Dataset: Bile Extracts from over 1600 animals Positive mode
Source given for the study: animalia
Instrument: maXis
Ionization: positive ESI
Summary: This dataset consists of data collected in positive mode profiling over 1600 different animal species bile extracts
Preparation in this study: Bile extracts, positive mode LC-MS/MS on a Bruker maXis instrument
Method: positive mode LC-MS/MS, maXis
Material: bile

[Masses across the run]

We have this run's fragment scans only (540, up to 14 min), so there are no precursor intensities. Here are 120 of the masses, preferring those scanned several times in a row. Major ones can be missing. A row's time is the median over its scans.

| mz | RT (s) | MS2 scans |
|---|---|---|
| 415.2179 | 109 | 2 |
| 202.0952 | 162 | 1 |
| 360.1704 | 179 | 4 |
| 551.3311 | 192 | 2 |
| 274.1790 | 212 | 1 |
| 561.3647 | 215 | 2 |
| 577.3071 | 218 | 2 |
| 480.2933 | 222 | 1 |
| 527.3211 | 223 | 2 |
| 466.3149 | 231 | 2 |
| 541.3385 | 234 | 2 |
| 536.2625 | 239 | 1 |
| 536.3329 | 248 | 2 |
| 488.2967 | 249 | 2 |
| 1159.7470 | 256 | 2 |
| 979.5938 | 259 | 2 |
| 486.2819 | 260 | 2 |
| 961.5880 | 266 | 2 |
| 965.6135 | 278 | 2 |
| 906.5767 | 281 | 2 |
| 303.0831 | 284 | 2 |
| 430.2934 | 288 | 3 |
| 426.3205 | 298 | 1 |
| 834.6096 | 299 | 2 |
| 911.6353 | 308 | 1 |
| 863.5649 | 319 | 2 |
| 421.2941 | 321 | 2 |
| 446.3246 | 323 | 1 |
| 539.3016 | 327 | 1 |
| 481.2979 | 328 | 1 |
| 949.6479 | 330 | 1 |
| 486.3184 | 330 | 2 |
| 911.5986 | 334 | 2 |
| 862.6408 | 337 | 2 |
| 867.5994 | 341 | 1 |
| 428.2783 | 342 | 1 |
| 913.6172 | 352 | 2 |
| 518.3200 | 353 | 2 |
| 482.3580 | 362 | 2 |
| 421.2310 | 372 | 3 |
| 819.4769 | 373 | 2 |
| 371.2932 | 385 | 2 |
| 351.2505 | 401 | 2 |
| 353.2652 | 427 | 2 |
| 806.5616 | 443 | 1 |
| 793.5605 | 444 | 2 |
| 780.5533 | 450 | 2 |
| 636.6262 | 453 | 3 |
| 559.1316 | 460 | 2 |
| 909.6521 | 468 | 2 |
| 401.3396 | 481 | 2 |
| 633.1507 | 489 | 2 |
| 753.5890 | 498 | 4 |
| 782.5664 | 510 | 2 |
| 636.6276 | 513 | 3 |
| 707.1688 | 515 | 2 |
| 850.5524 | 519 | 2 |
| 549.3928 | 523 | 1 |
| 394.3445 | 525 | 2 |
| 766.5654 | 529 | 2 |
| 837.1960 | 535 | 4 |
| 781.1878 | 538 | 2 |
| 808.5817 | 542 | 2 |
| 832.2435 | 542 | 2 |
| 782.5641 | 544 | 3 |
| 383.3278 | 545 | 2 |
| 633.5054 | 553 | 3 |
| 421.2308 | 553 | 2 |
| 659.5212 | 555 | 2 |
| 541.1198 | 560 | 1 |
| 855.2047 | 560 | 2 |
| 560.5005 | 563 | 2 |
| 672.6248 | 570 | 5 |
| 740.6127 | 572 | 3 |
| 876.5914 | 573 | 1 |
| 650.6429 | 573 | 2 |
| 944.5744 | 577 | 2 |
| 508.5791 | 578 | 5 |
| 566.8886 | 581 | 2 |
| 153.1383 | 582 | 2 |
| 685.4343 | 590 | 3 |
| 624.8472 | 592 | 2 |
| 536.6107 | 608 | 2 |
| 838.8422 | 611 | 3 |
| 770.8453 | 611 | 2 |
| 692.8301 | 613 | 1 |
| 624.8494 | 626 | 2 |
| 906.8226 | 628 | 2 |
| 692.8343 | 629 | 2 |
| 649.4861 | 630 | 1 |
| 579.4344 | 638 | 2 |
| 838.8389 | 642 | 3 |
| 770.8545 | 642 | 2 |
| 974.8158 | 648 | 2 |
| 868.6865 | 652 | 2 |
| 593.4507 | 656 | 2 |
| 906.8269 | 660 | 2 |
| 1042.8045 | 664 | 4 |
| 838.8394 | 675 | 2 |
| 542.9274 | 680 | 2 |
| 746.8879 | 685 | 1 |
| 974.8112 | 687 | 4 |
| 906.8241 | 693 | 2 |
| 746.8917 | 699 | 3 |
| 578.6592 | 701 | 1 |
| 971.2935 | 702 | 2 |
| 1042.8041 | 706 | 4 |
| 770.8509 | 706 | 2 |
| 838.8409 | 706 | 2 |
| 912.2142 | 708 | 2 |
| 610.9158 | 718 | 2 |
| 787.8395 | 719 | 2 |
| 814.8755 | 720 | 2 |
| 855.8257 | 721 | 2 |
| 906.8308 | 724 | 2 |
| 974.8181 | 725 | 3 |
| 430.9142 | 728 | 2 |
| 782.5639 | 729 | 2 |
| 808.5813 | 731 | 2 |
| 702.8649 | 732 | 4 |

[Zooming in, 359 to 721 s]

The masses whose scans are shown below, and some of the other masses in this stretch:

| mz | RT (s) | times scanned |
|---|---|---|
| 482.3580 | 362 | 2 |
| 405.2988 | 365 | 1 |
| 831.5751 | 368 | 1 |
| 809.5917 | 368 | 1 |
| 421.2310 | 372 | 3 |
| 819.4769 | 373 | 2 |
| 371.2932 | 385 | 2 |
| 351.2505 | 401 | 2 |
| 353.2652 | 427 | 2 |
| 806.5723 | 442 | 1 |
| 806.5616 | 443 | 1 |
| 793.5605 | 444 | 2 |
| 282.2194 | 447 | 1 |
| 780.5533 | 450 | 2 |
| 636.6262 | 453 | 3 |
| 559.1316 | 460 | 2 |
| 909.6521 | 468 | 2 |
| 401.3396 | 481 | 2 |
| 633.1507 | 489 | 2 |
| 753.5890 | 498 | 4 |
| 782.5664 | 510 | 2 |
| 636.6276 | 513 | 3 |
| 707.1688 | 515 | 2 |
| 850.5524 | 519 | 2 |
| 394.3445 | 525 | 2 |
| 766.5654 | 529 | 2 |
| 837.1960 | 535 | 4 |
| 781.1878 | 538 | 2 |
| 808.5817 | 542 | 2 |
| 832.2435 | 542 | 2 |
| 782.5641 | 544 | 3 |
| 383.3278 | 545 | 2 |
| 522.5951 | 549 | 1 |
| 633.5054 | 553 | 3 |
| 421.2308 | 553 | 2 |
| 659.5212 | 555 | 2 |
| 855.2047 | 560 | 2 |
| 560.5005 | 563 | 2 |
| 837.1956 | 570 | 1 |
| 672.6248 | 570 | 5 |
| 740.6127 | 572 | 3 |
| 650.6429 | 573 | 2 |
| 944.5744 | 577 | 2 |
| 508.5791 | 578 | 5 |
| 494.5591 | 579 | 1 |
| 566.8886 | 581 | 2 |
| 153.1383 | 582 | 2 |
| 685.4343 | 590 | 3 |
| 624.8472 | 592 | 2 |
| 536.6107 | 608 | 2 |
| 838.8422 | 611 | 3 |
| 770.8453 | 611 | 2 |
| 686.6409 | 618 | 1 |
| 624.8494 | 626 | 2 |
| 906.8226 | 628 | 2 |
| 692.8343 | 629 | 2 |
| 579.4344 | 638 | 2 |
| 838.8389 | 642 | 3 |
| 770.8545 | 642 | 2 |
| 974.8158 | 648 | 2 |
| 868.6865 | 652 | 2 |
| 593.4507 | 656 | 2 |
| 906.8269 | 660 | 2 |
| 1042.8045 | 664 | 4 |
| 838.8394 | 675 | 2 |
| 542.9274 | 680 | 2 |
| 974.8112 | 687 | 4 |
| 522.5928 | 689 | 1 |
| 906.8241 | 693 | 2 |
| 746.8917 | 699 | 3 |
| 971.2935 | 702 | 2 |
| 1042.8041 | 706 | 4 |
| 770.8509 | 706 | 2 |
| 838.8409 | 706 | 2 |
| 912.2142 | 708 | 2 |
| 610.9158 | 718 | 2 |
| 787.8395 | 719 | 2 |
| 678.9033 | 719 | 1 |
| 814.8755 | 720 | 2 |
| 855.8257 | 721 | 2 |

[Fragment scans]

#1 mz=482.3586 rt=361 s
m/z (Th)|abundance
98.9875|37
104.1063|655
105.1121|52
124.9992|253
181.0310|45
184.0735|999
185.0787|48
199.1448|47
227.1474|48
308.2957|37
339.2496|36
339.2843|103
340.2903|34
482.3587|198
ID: C24H52NO6P, [M+H]+: LPC O-16:0 or an isomer (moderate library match).

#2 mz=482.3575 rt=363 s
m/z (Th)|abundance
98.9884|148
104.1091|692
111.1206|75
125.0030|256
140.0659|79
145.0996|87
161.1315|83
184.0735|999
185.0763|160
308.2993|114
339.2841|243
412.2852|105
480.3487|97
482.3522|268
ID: Likely formula C24H52NO6P ([M+H]+, ion C24H53NO6P+). A better scan would help confirm this. Estimated probability 0.88.

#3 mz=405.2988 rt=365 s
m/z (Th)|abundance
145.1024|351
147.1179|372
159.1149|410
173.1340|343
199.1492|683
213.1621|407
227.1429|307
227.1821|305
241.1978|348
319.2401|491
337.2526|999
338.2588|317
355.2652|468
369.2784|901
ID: The ion is C25H41O4+. Estimated probability 1.00. Likely class: Steroids and steroid derivatives.

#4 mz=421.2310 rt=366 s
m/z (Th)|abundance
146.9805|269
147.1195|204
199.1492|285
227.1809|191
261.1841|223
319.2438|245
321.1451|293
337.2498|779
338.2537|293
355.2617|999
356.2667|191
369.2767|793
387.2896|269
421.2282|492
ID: The ion is C18H39NaO7P+. A better scan would help confirm this.

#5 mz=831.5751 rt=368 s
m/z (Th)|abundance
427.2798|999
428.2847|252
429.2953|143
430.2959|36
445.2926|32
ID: The ion is C50H80NaO8+. Estimated probability 0.92. Likely class: Steroids and steroid derivatives. This ion alone may not settle the call.

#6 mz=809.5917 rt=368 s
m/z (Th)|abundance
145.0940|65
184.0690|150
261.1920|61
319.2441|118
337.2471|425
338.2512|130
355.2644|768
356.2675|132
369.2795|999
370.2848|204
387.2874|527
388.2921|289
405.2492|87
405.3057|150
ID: Tentative composition C50H81O8+. Estimated probability 0.52.

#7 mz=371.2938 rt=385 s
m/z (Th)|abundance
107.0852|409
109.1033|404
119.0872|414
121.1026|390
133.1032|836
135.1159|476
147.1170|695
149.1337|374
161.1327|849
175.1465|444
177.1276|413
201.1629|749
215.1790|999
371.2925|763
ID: Likely Methyl Deoxycholate, COC(=O)CCC(C)C1CCC2C3CCC4CC(O)CCC4(C)C3CC(O)C12C or a close isomer (C25H42O4, [M+H-2H2O]+). Estimated probability 0.81. Likely class: Steroids and steroid derivatives.
Structure candidates, most likely first: Methyl Deoxycholate, COC(=O)CCC(C)C1CCC2C3CCC4CC(O)CCC4(C)C3CC(O)C12C as [M+H-2H2O]+: 0.46 | COC(=O)CCC(C)C1CCC2C3C(O)CC4CC(O)CCC4(C)C3CCC12C as [M+H-2H2O]+: 0.06 | COC(=O)CCC(C)C1CCC2C3CCC4C=CCCC4(C)C3CC(O)C12C as [M+H-H2O]+: 0.05 | COC(=O)CCC(C)C1CCC2C3CCC4CC(O)CCC4(C)C3C(O)CC12C as [M+H-2H2O]+: 0.05 | CC(CCC(=O)O)C1(C)CCC2C3C(O)CC4CC(O)CCC4(C)C3CCC21C as [M+H-2H2O]+: 0.03 | none of these: 0.35

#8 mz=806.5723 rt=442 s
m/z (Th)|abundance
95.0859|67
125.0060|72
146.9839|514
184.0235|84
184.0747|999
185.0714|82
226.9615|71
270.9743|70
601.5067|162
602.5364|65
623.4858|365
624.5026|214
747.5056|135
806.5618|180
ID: Precursor loses C3H9N to 747.5056. Likely formula C46H80NO8P ([M+H]+, ion C46H81NO8P+). Estimated probability 0.76. Likely class: Glycerophospholipids.

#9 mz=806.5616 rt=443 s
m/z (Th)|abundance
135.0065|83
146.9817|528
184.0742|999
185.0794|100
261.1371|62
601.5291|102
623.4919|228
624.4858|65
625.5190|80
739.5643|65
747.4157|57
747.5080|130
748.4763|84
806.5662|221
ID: Likely the lipid PC 38:6 (C46H80NO8P, [M+H]+).

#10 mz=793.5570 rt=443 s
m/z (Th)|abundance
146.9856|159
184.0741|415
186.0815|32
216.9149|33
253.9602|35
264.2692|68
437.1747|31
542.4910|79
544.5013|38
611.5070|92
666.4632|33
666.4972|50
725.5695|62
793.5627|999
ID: Tentative composition C45H79NO8P+.

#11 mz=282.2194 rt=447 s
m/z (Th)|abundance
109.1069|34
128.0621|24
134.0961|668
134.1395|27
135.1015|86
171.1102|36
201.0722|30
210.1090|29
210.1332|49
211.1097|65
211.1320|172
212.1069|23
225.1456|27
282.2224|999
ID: Likely formula C20H27N ([M+H]+, ion C20H28N+). Estimated probability 0.87. Likely class: Benzene and substituted derivatives. A better scan would help confirm this.
Structure candidates for C20H27N [M+H]+, most likely first: N-phenyl-4-(2,4,4-trimethylpentan-2-yl)aniline, CC(C)(C)CC(C)(C)c1ccc(Nc2ccccc2)cc1: 0.26 | DBDPA, CC(C)(C)c1ccc(Nc2ccc(C(C)(C)C)cc2)cc1: 0.03 | none of these: 0.71

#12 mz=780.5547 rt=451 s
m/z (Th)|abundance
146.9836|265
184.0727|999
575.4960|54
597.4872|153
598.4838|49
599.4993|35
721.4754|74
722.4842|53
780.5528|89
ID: Tentative composition C42H80NNaO8P+. Estimated probability 0.62. Likely class: Glycerophospholipids.

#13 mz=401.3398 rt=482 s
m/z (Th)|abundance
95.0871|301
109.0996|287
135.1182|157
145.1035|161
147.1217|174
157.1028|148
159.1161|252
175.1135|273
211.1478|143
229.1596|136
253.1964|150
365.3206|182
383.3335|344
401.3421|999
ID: Precursor loses H2O to 383.3335, 2 H2O to 365.3206. [M+H]+ of C27H44O2; best candidate, uncertain: 7-Oxocholesterol, CC(C)CCCC(C)C1CCC2C3C(=O)C=C4CC(O)CCC4(C)C3CCC12C. Estimated probability 0.68. Likely class: Steroids and steroid derivatives.
Structure candidates for C27H44O2 [M+H]+, most likely first: 7-Oxocholesterol, CC(C)CCCC(C)C1CCC2C3C(=O)C=C4CC(O)CCC4(C)C3CCC12C: 0.68 | 5.alpha.Cholest-7-ene-3.beta.ol-6-one, CC(C)CCCC(C)C1CCC2C3=CC(=O)C4CC(O)CCC4(C)C3CCC21C: 0.09 | CC(C)CCCC(C)C1CCC2C3=C(C(=O)CC21C)C1(C)CCC(O)CC1CC3: 0.07 | CCCCCCCCC1CCC2C3C(=O)C=C4CC(O)CCC4(C)C3CCC12C: 0.03 | CC(C)CCCC(C)C1CCC2C3C(C=O)=C4CC(O)CCC4(C)C3CCC12C: 0.03 | none of these: 0.10

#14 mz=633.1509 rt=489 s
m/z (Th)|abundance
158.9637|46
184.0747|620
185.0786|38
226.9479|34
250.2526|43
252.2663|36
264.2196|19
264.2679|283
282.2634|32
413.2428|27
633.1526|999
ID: Likely siloxane background ion. A better scan would help confirm this. Estimated probability 0.90.

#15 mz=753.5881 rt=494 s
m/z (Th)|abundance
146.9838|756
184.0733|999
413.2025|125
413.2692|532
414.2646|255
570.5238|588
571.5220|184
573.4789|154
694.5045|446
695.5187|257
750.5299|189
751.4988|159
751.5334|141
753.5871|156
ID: Tentative composition C41H83N2NaO6P+. A better scan would help confirm this. Estimated probability 0.77.

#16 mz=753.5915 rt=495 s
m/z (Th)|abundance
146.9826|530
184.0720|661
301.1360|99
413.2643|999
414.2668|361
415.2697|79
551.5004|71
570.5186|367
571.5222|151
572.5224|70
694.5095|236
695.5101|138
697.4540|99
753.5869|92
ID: Tentative composition C41H83N2NaO6P+. Estimated probability 0.64.

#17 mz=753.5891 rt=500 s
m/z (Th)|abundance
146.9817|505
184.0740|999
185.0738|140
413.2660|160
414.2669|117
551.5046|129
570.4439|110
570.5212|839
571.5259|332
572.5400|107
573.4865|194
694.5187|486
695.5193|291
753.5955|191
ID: Precursor loses C3H9N to 694.5187. Tentative composition C41H83N2NaO6P+. Estimated probability 0.67.

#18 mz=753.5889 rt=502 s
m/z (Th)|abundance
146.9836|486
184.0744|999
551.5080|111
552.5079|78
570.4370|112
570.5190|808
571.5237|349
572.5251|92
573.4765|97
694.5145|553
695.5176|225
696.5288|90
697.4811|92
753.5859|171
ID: Precursor loses C3H9N to 694.5145. Tentative composition C41H83N2NaO6P+. Estimated probability 0.81. Likely class: Sphingolipids.

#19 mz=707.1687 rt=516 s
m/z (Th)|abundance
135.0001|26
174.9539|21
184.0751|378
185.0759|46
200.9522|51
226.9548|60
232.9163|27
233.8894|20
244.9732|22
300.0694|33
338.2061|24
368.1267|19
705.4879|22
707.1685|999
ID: Likely siloxane background ion. A better scan would help confirm this. Estimated probability 0.93.

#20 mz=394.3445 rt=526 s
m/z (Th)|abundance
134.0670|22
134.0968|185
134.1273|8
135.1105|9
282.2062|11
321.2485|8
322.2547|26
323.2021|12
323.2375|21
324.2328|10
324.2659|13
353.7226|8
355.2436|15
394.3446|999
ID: [M+H]+ of C28H43N; best candidate, uncertain: DODPA, CC(C)(C)CC(C)(C)c1ccc(Nc2ccc(C(C)(C)CC(C)(C)C)cc2)cc1. Estimated probability 0.70. Likely class: Benzene and substituted derivatives.
Structure candidates for C28H43N [M+H]+, most likely first: DODPA, CC(C)(C)CC(C)(C)c1ccc(Nc2ccc(C(C)(C)CC(C)(C)C)cc2)cc1: 0.70 | CCC(C)CC(C)(C)c1ccc(Nc2ccc(C(C)(C)CC(C)(C)C)cc2)cc1: 0.04 | none of these: 0.26

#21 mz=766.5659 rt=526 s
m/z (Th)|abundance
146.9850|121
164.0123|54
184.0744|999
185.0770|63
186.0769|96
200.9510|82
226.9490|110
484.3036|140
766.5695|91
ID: Tentative composition C44H81NO7P+. Estimated probability 0.61. Likely class: Glycerophospholipids.

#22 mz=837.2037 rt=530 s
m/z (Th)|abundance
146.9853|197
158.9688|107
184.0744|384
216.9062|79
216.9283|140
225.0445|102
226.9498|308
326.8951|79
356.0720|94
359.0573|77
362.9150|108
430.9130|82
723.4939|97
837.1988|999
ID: Likely siloxane background ion. A better scan would help confirm this. Estimated probability 0.93.

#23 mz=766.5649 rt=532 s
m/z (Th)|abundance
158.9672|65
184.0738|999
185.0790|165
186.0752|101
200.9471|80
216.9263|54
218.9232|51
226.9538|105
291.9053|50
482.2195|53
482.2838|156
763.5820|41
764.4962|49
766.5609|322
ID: Tentative composition C44H81NO7P+. Estimated probability 0.59.

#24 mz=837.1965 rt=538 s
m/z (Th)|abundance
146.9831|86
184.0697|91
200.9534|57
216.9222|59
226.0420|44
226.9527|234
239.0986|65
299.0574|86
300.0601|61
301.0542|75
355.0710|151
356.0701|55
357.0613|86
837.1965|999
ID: Likely siloxane background ion. A better scan would help confirm this. Estimated probability 0.93.

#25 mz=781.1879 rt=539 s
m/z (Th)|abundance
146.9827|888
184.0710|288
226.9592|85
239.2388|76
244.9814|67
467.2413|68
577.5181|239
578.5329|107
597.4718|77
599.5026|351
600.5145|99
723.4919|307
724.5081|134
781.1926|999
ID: Likely siloxane background ion. A better scan would help confirm this. Estimated probability 0.93.

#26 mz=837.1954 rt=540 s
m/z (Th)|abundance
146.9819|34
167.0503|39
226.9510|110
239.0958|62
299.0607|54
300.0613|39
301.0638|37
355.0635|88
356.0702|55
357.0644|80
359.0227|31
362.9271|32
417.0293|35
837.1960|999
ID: Likely siloxane background ion. A better scan would help confirm this. Estimated probability 0.93.

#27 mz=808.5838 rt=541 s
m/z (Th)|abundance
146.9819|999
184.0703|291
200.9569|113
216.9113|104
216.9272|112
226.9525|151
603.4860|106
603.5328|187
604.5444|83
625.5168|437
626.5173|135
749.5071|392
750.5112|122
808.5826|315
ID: Tentative composition C46H83NO8P+.

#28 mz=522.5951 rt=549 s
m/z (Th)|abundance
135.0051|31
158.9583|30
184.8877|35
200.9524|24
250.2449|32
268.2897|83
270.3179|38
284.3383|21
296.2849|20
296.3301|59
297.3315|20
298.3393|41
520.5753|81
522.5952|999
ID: Tentative composition C36H76N+.

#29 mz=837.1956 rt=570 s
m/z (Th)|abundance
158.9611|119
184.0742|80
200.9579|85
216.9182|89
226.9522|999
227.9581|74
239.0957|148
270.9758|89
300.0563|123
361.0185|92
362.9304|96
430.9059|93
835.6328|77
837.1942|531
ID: Tentative composition C42H38NaO17+. This ion alone may not settle the call. Much of the strong signal is not assigned to this ion.

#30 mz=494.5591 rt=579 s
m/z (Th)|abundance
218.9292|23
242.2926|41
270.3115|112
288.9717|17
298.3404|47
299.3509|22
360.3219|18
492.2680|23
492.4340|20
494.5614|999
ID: Tentative composition C34H72N+. A better scan would help confirm this.

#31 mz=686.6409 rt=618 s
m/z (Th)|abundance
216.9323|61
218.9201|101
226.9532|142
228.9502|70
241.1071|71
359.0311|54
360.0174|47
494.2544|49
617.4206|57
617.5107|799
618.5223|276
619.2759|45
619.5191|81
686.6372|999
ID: Tentative composition C43H85NNaO3+. This ion alone may not settle the call.

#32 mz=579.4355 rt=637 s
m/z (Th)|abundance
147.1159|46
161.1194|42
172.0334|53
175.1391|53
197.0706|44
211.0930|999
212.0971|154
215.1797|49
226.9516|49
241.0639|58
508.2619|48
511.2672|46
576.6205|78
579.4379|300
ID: Likely formula C36H60O4 ([M+Na]+, ion C36H60NaO4+). Estimated probability 0.76. Likely class: Steroids and steroid derivatives. A better scan would help confirm this.
Structure candidates for C36H60O4 [M+Na]+, most likely first: CC(C)CCCC(C)C1CCC2C3CC=C4CC(OC(=O)CCCCCCCC(=O)O)CCC4(C)C3CCC12C: 0.33 | COC(=O)CC(CC(C)C)C(=O)OC1CCC2(C)C(=CCC3C2CCC2(C)C(C(C)CCCC(C)C)CCC32)C1: 0.05 | none of these: 0.62

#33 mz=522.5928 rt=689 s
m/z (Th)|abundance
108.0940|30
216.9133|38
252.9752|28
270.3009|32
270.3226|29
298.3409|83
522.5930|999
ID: Tentative composition C36H76N+. A better scan would help confirm this.

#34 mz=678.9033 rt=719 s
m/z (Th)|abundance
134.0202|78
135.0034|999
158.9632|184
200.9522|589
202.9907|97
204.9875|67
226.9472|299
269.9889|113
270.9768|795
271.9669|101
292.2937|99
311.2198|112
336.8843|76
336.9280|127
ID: Likely inorganic or metal-containing ion. Estimated probability 0.80.

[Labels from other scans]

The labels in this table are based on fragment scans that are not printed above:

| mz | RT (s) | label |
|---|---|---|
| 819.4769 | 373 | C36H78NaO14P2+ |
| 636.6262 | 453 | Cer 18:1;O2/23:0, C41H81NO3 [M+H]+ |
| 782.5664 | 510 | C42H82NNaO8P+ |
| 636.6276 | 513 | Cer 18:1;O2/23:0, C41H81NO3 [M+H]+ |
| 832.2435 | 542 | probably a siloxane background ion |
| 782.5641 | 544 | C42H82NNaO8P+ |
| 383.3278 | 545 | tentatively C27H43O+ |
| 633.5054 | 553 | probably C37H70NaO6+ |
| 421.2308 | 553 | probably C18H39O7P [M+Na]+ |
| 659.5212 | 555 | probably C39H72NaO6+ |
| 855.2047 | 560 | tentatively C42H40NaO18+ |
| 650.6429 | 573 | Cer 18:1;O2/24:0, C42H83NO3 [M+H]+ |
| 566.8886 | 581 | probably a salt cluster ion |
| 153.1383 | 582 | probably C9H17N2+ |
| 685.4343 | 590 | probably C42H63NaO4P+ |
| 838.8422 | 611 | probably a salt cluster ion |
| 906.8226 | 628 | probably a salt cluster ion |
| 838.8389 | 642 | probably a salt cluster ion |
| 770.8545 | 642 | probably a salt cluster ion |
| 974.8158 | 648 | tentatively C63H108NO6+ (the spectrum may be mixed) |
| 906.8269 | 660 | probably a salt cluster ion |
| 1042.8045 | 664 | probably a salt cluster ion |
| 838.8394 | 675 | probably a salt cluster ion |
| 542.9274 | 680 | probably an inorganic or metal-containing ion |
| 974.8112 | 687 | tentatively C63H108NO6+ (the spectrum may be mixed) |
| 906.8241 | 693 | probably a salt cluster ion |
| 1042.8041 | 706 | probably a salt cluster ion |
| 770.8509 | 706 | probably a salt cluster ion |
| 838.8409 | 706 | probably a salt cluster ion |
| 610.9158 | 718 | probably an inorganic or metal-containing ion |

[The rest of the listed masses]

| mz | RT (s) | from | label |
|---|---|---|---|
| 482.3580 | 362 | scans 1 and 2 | tentatively LPC O-16:0 or an isomer, C24H52NO6P [M+H]+ |
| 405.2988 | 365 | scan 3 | C25H41O4+ |
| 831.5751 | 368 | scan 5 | probably C50H80NaO8+ |
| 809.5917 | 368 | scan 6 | tentatively C50H81O8+ |
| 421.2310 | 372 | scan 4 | probably C18H39NaO7P+ |
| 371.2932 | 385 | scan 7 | likely Methyl Deoxycholate or an isomer, C25H42O4 [M+H-2H2O]+ |
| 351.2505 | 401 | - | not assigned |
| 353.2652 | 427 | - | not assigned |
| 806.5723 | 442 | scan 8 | probably C46H80NO8P [M+H]+ |
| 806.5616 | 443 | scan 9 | likely PC 38:6, C46H80NO8P [M+H]+ |
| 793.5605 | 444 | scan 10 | perhaps an isotope peak of C45H79NO8P+ |
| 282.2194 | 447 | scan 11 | probably C20H27N [M+H]+ |
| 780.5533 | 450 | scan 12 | tentatively C42H80NNaO8P+ |
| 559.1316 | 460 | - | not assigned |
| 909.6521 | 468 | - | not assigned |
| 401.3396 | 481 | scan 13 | tentatively 7-Oxocholesterol, C27H44O2 [M+H]+ |
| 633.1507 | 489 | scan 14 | probably a siloxane background ion |
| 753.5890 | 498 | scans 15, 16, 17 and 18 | tentatively C41H83N2NaO6P+ |
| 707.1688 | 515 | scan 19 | probably a siloxane background ion |
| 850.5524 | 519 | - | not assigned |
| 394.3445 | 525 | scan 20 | tentatively DODPA, C28H43N [M+H]+, usually a lab contaminant |
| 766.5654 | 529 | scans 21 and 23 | tentatively C44H81NO7P+ |
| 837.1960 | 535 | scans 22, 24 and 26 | probably a siloxane background ion |
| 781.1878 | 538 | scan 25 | probably a siloxane background ion |
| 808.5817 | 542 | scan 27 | tentatively C46H83NO8P+ |
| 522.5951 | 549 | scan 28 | tentatively C36H76N+ |
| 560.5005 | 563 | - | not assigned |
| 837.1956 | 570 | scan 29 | tentatively C42H38NaO17+ (the spectrum may be mixed) |
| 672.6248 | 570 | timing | probably [M+Na]+ of the molecule that gives 650.6429 (Cer 18:1;O2/24:0) |
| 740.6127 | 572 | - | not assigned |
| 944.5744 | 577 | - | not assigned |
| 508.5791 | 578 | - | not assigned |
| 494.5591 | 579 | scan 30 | tentatively C34H72N+ |
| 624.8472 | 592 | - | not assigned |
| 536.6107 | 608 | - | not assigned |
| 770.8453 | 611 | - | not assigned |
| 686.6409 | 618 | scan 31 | tentatively C43H85NNaO3+ |
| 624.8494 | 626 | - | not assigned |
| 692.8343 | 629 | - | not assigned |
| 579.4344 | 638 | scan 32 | probably C36H60O4 [M+Na]+ |
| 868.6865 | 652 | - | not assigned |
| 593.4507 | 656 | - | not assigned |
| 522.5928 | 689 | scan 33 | tentatively C36H76N+ |
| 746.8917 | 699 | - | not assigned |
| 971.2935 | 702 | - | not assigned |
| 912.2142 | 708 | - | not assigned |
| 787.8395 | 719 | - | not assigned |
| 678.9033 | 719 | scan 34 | probably an inorganic or metal-containing ion |
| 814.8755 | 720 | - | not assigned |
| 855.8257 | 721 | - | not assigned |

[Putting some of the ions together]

- At 573 s, 2 masses probably come from one molecule, Cer 18:1;O2/24:0 (C42H83NO3): 650.6429 [M+H]+ and 672.6248 [M+Na]+.